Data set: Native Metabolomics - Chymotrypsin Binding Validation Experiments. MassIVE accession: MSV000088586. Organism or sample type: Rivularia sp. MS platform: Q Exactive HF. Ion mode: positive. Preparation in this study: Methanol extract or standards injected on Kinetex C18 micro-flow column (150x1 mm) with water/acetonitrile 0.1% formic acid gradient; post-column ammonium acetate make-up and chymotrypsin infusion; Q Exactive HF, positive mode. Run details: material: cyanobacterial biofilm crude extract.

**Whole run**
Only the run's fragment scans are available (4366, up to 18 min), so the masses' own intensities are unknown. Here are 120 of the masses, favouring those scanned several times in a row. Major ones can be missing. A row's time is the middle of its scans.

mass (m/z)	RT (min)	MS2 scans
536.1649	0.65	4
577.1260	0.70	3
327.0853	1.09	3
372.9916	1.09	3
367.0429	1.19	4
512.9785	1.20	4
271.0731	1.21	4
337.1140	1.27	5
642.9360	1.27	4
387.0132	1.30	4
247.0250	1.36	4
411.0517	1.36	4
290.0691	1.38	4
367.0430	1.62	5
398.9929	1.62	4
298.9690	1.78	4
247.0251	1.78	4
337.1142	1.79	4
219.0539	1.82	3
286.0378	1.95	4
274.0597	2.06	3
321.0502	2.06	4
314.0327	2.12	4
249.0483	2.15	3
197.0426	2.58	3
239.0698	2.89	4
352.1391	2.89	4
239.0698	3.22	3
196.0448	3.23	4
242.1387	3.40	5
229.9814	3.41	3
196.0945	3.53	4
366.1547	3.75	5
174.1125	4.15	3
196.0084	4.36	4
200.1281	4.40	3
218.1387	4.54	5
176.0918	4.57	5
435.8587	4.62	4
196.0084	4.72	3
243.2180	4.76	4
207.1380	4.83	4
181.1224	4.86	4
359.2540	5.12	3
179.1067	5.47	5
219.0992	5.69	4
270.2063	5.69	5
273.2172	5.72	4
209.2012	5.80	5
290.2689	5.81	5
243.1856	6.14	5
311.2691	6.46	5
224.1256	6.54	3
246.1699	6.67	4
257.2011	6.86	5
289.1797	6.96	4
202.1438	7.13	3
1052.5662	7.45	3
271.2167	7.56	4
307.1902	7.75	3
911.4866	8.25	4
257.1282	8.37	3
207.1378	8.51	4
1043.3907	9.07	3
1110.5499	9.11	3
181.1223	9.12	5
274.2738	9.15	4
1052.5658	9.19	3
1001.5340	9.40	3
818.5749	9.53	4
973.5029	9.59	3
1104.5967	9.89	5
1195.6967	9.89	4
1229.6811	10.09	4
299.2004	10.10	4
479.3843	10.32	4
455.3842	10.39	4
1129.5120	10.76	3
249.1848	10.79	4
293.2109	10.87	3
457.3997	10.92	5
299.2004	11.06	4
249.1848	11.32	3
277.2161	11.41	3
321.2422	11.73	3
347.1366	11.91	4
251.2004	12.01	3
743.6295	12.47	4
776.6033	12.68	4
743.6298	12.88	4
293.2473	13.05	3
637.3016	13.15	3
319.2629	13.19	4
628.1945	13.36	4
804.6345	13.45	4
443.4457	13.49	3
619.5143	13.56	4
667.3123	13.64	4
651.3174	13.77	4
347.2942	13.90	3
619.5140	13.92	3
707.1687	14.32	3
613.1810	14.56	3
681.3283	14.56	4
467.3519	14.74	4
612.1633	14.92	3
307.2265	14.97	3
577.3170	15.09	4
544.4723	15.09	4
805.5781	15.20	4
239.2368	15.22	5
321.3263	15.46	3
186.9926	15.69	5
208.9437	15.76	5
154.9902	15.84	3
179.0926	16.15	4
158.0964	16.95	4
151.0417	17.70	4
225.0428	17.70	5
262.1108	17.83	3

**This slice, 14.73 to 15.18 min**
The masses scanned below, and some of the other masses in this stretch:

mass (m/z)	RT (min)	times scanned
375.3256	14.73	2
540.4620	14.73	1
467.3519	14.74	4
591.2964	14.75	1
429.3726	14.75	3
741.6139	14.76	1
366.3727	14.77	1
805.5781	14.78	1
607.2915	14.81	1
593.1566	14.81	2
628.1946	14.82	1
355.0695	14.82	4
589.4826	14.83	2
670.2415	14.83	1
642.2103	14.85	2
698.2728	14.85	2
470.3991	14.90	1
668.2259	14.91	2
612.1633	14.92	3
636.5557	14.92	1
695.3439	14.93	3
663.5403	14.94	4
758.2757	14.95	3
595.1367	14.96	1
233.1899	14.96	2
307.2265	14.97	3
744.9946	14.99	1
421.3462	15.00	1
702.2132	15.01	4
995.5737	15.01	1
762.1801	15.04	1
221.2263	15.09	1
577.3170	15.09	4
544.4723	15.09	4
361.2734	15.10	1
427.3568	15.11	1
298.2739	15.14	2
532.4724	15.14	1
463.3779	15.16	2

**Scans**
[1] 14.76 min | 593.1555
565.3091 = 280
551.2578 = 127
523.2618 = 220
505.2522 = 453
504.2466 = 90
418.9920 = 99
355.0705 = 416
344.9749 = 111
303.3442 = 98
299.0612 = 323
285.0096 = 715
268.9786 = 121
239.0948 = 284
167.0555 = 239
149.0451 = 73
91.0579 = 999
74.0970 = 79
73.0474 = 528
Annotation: Reads as siloxane background ion.

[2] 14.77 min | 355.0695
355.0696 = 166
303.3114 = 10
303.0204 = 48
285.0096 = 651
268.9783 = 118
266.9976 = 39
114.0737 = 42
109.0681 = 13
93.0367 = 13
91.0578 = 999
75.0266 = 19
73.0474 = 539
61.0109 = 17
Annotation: Reads as siloxane background ion.

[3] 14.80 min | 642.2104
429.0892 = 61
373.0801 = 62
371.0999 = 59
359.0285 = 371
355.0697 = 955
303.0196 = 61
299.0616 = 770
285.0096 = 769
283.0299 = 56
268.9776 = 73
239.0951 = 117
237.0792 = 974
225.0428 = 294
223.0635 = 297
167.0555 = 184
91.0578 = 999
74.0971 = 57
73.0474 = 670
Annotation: Reads as siloxane background ion.

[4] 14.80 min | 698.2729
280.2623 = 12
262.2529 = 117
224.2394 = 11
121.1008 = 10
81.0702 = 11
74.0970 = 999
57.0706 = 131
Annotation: Small ions: 74.0970 C4H12N+. Formula candidates: C25H48NO21+ 0.08.

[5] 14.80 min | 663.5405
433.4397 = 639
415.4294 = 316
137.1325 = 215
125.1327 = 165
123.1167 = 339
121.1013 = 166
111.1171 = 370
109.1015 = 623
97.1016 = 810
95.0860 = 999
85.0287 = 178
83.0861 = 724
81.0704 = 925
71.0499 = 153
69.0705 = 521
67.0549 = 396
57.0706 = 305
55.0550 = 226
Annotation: Ion formula probably C37H75O9+.
Peaks: 55.0550 C4H7+; 57.0706 C4H9+; 67.0549 C5H7+; 69.0705 C5H9+; 71.0499 C4H7O+; 81.0704 C6H9+; 83.0861 C6H11+; 85.0287 C4H5O2+; 95.0860 C7H11+; 97.1016 C7H13+; 109.1015 C8H13+; 111.1171 C8H15+; 121.1013 C9H13+; 123.1167 C9H15+; 125.1327 C9H17+; 137.1325 C10H17+

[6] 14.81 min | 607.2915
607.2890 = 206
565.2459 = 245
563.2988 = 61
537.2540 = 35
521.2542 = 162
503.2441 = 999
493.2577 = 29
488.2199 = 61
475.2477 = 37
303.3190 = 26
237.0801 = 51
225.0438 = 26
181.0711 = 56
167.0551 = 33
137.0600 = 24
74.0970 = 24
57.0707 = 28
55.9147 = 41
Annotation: Precursor ion composition C23H46F2N4O10P+; no structure assigned.
Peaks: 488.2199 C15H37F2N3O10P+; 521.2542 C22H39FN4O7P+; 565.2459 C20H40F2N4O10P+ (C3H6 lost); 607.2890 C23H46F2N4O10P+ precursor

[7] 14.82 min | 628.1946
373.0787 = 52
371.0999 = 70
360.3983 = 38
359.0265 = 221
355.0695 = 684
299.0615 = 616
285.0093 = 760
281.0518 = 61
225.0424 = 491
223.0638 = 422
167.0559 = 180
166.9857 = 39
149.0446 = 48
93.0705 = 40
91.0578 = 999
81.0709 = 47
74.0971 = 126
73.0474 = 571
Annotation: Reads as siloxane background ion.

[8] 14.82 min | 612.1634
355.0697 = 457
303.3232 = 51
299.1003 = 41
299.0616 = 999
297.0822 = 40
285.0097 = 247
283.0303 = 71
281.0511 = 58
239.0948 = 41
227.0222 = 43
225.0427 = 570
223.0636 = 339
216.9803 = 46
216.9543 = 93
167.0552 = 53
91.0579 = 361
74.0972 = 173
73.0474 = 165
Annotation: Reads as siloxane background ion.

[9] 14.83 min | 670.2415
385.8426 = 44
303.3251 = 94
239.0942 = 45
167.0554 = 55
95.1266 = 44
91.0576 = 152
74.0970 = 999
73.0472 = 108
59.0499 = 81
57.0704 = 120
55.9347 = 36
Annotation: Small ions: 74.0970 C4H12N+, 57.0704 C4H9+.

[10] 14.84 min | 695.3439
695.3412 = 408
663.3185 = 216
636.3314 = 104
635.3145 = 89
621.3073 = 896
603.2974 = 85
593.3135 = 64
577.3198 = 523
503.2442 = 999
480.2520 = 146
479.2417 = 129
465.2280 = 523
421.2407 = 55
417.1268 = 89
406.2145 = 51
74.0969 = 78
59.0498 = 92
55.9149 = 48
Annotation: Losses from the precursor: CH4O to 663.3185. Small ions: 74.0969 C4H12N+, 59.0498 C3H7O+.

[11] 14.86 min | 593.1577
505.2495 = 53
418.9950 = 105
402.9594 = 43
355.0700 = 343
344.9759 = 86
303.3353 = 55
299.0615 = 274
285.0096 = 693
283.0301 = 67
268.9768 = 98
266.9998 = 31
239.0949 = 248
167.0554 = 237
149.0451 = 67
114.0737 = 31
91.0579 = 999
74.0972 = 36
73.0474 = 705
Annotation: Reads as siloxane background ion.

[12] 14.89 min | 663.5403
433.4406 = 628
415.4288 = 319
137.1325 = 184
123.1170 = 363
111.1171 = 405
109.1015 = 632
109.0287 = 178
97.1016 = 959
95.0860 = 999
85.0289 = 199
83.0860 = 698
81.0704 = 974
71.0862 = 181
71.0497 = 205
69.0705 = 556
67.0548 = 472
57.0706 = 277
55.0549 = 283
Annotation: Ion formula probably C37H75O9+.
Peaks: 55.0549 C4H7+; 57.0706 C4H9+; 67.0548 C5H7+; 69.0705 C5H9+; 71.0497 C4H7O+; 71.0862 C5H11+; 81.0704 C6H9+; 83.0860 C6H11+; 85.0289 C4H5O2+; 95.0860 C7H11+; 97.1016 C7H13+; 109.0287 C6H5O2+; 109.1015 C8H13+; 111.1171 C8H15+; 123.1170 C9H15+; 137.1325 C10H17+

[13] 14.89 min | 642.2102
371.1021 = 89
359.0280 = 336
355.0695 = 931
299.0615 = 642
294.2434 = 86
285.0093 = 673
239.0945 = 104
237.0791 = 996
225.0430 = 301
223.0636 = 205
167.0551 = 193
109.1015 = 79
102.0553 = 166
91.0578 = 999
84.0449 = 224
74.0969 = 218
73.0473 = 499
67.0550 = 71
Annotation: Reads as siloxane background ion.

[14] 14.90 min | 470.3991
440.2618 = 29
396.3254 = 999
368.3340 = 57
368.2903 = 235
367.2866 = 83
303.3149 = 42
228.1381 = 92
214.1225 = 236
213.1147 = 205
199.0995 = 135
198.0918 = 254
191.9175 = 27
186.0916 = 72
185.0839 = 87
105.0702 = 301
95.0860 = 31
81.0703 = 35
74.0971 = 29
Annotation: The ion is C31H52NO2+. This ion alone may not settle the call.

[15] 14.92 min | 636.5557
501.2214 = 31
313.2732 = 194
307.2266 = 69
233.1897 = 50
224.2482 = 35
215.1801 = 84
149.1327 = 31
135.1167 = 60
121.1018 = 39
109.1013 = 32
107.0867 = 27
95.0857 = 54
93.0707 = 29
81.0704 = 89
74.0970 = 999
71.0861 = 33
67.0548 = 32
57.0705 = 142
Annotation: Ion formula probably C39H74NO5+. Class: Glycerolipids.
Peaks: 57.0705 C4H9+; 81.0704 C6H9+; 95.0857 C7H11+; 135.1167 C10H15+; 215.1801 C16H23+; 233.1897 C16H25O+; 307.2266 C19H31O3+

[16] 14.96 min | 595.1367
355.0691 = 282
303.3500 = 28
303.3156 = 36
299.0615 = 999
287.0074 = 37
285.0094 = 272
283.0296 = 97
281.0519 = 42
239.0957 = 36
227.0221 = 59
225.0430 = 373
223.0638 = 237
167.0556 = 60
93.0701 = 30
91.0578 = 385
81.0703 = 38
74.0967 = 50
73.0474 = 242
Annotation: Reads as siloxane background ion.

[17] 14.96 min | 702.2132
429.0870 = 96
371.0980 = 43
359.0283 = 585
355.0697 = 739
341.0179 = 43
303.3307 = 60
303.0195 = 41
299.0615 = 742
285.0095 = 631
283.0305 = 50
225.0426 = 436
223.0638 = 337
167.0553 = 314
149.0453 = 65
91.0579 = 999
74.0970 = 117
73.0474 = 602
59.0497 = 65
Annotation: Reads as siloxane background ion.

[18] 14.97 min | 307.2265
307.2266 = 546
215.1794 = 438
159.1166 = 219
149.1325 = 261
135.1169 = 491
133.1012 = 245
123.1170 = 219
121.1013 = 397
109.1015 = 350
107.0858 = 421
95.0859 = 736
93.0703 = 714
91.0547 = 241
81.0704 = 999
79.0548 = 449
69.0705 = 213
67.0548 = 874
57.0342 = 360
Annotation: The ion is C19H31O3+.
Peaks: 57.0342 C3H5O+; 67.0548 C5H7+; 69.0705 C5H9+; 79.0548 C6H7+; 81.0704 C6H9+; 91.0547 C7H7+; 93.0703 C7H9+; 95.0859 C7H11+; 107.0858 C8H11+; 109.1015 C8H13+; 121.1013 C9H13+; 123.1170 C9H15+; 133.1012 C10H13+; 135.1169 C10H15+; 149.1325 C11H17+; 159.1166 C12H15+; 215.1794 C16H23+ (C3H8O3 lost); 307.2266 C19H31O3+ precursor

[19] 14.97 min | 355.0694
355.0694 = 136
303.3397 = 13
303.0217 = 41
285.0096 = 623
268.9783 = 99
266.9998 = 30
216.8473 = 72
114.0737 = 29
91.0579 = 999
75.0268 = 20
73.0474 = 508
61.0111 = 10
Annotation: Reads as siloxane background ion.

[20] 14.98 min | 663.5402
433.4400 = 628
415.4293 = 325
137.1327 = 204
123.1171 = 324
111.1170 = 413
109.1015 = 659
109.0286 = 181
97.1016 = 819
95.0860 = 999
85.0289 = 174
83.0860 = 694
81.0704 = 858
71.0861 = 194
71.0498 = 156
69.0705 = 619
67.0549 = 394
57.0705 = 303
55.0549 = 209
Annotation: Ion formula probably C37H75O9+.
Peaks: 55.0549 C4H7+; 57.0705 C4H9+; 67.0549 C5H7+; 69.0705 C5H9+; 71.0498 C4H7O+; 71.0861 C5H11+; 81.0704 C6H9+; 83.0860 C6H11+; 85.0289 C4H5O2+; 95.0860 C7H11+; 97.1016 C7H13+; 109.0286 C6H5O2+; 109.1015 C8H13+; 111.1170 C8H15+; 123.1171 C9H15+; 137.1327 C10H17+

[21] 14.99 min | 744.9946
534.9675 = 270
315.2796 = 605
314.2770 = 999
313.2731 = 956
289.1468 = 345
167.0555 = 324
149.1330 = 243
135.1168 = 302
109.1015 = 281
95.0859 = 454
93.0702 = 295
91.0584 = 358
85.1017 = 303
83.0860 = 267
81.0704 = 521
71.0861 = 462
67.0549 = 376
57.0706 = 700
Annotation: Small ions: 149.1330 C11H17+, 135.1168 C10H15+, 109.1015 C8H13+, 95.0859 C7H11+, 93.0702 C7H9+, 85.1017 C6H13+, 83.0860 C6H11+, 81.0704 C6H9+, 71.0861 C5H11+, 67.0549 C5H7+.

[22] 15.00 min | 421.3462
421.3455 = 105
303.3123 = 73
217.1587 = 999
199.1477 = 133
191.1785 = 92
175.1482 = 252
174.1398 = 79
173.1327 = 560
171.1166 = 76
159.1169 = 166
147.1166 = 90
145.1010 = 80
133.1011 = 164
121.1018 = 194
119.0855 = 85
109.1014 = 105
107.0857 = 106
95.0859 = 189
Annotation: The ion is C30H45O+.
Peaks: 95.0859 C7H11+; 107.0857 C8H11+; 109.1014 C8H13+; 119.0855 C9H11+; 121.1018 C9H13+; 133.1011 C10H13+; 145.1010 C11H13+; 147.1166 C11H15+; 159.1169 C12H15+; 171.1166 C13H15+; 173.1327 C13H17+; 175.1482 C13H19+; 199.1477 C15H19+; 217.1587 C15H21O+; 421.3455 C30H45O+ precursor

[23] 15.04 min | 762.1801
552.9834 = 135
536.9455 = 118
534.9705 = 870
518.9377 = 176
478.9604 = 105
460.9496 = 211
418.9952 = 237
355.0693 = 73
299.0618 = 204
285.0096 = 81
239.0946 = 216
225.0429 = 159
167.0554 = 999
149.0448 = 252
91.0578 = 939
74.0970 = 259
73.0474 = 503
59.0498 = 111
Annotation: Small ions: 149.0448 C5H9O5+, 74.0970 C4H12N+.

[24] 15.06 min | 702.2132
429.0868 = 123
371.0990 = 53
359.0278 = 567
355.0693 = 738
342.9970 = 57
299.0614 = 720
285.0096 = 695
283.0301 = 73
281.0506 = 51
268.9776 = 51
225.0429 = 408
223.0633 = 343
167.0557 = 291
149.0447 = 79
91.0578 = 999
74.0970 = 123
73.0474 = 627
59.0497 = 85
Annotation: Reads as siloxane background ion.

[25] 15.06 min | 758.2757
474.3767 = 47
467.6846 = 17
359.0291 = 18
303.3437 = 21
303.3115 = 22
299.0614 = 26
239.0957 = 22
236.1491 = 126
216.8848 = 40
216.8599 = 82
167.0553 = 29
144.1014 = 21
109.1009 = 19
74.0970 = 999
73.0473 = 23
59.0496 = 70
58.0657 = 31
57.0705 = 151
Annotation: Small ions: 74.0970 C4H12N+, 59.0496 C3H7O+.

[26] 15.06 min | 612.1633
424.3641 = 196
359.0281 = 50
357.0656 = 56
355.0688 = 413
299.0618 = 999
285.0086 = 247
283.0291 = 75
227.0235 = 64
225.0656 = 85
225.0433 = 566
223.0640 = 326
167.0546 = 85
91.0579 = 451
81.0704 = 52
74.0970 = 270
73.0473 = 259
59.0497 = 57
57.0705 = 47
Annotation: Reads as siloxane background ion.

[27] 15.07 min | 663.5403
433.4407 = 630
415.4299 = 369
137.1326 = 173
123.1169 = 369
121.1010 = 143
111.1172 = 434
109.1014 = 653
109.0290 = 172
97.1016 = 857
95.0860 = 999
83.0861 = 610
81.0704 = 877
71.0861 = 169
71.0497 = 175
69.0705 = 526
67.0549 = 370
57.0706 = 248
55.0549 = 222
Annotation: Ion formula probably C37H75O9+.
Peaks: 55.0549 C4H7+; 57.0706 C4H9+; 67.0549 C5H7+; 69.0705 C5H9+; 71.0497 C4H7O+; 71.0861 C5H11+; 81.0704 C6H9+; 83.0861 C6H11+; 95.0860 C7H11+; 97.1016 C7H13+; 109.0290 C6H5O2+; 109.1014 C8H13+; 111.1172 C8H15+; 121.1010 C9H13+; 123.1169 C9H15+; 137.1326 C10H17+

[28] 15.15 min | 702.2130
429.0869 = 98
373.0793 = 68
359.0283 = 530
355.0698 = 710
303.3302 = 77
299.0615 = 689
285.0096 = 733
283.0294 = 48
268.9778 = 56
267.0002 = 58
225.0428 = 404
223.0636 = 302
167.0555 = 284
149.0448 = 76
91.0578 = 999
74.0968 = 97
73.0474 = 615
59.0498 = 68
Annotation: Reads as siloxane background ion.

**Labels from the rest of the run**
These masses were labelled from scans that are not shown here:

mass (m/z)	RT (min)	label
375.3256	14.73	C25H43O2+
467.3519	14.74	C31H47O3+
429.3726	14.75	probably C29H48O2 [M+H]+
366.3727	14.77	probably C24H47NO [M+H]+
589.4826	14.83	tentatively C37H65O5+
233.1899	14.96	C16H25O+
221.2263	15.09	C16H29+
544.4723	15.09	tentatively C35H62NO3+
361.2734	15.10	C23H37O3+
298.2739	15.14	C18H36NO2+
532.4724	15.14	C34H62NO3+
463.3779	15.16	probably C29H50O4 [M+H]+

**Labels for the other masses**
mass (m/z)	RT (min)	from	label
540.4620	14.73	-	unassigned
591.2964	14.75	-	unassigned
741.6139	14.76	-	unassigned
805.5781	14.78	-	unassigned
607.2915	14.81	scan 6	C23H46F2N4O10P+
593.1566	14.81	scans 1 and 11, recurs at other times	probably a siloxane background ion (perhaps background, or a peak's tail)
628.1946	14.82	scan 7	probably a siloxane background ion
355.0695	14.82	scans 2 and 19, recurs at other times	probably a siloxane background ion (perhaps background, or a peak's tail)
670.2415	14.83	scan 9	unassigned
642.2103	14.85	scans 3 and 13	probably a siloxane background ion
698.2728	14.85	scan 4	unassigned
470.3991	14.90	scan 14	probably C31H52NO2+
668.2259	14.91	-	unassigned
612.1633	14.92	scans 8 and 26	probably a siloxane background ion
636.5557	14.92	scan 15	tentatively C39H74NO5+
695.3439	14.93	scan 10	unassigned
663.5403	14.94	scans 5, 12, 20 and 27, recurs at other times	tentatively C37H75O9+ (perhaps background, or a peak's tail)
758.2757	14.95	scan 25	unassigned
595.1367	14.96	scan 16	probably a siloxane background ion
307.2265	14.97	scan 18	C19H31O3+
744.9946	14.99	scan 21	unassigned
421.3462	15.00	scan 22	C30H45O+
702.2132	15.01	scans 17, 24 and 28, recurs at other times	probably a siloxane background ion (perhaps background, or a peak's tail)
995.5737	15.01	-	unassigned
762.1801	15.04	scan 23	unassigned
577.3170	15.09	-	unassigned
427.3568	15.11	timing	probably [M+H-2H2O]+ of the molecule that gives 463.3779 (C29H50O4)

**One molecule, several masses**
- At 15.16 min, 2 masses probably come from one molecule, C29H50O4: 463.3779 [M+H]+ and 427.3568 [M+H-2H2O]+.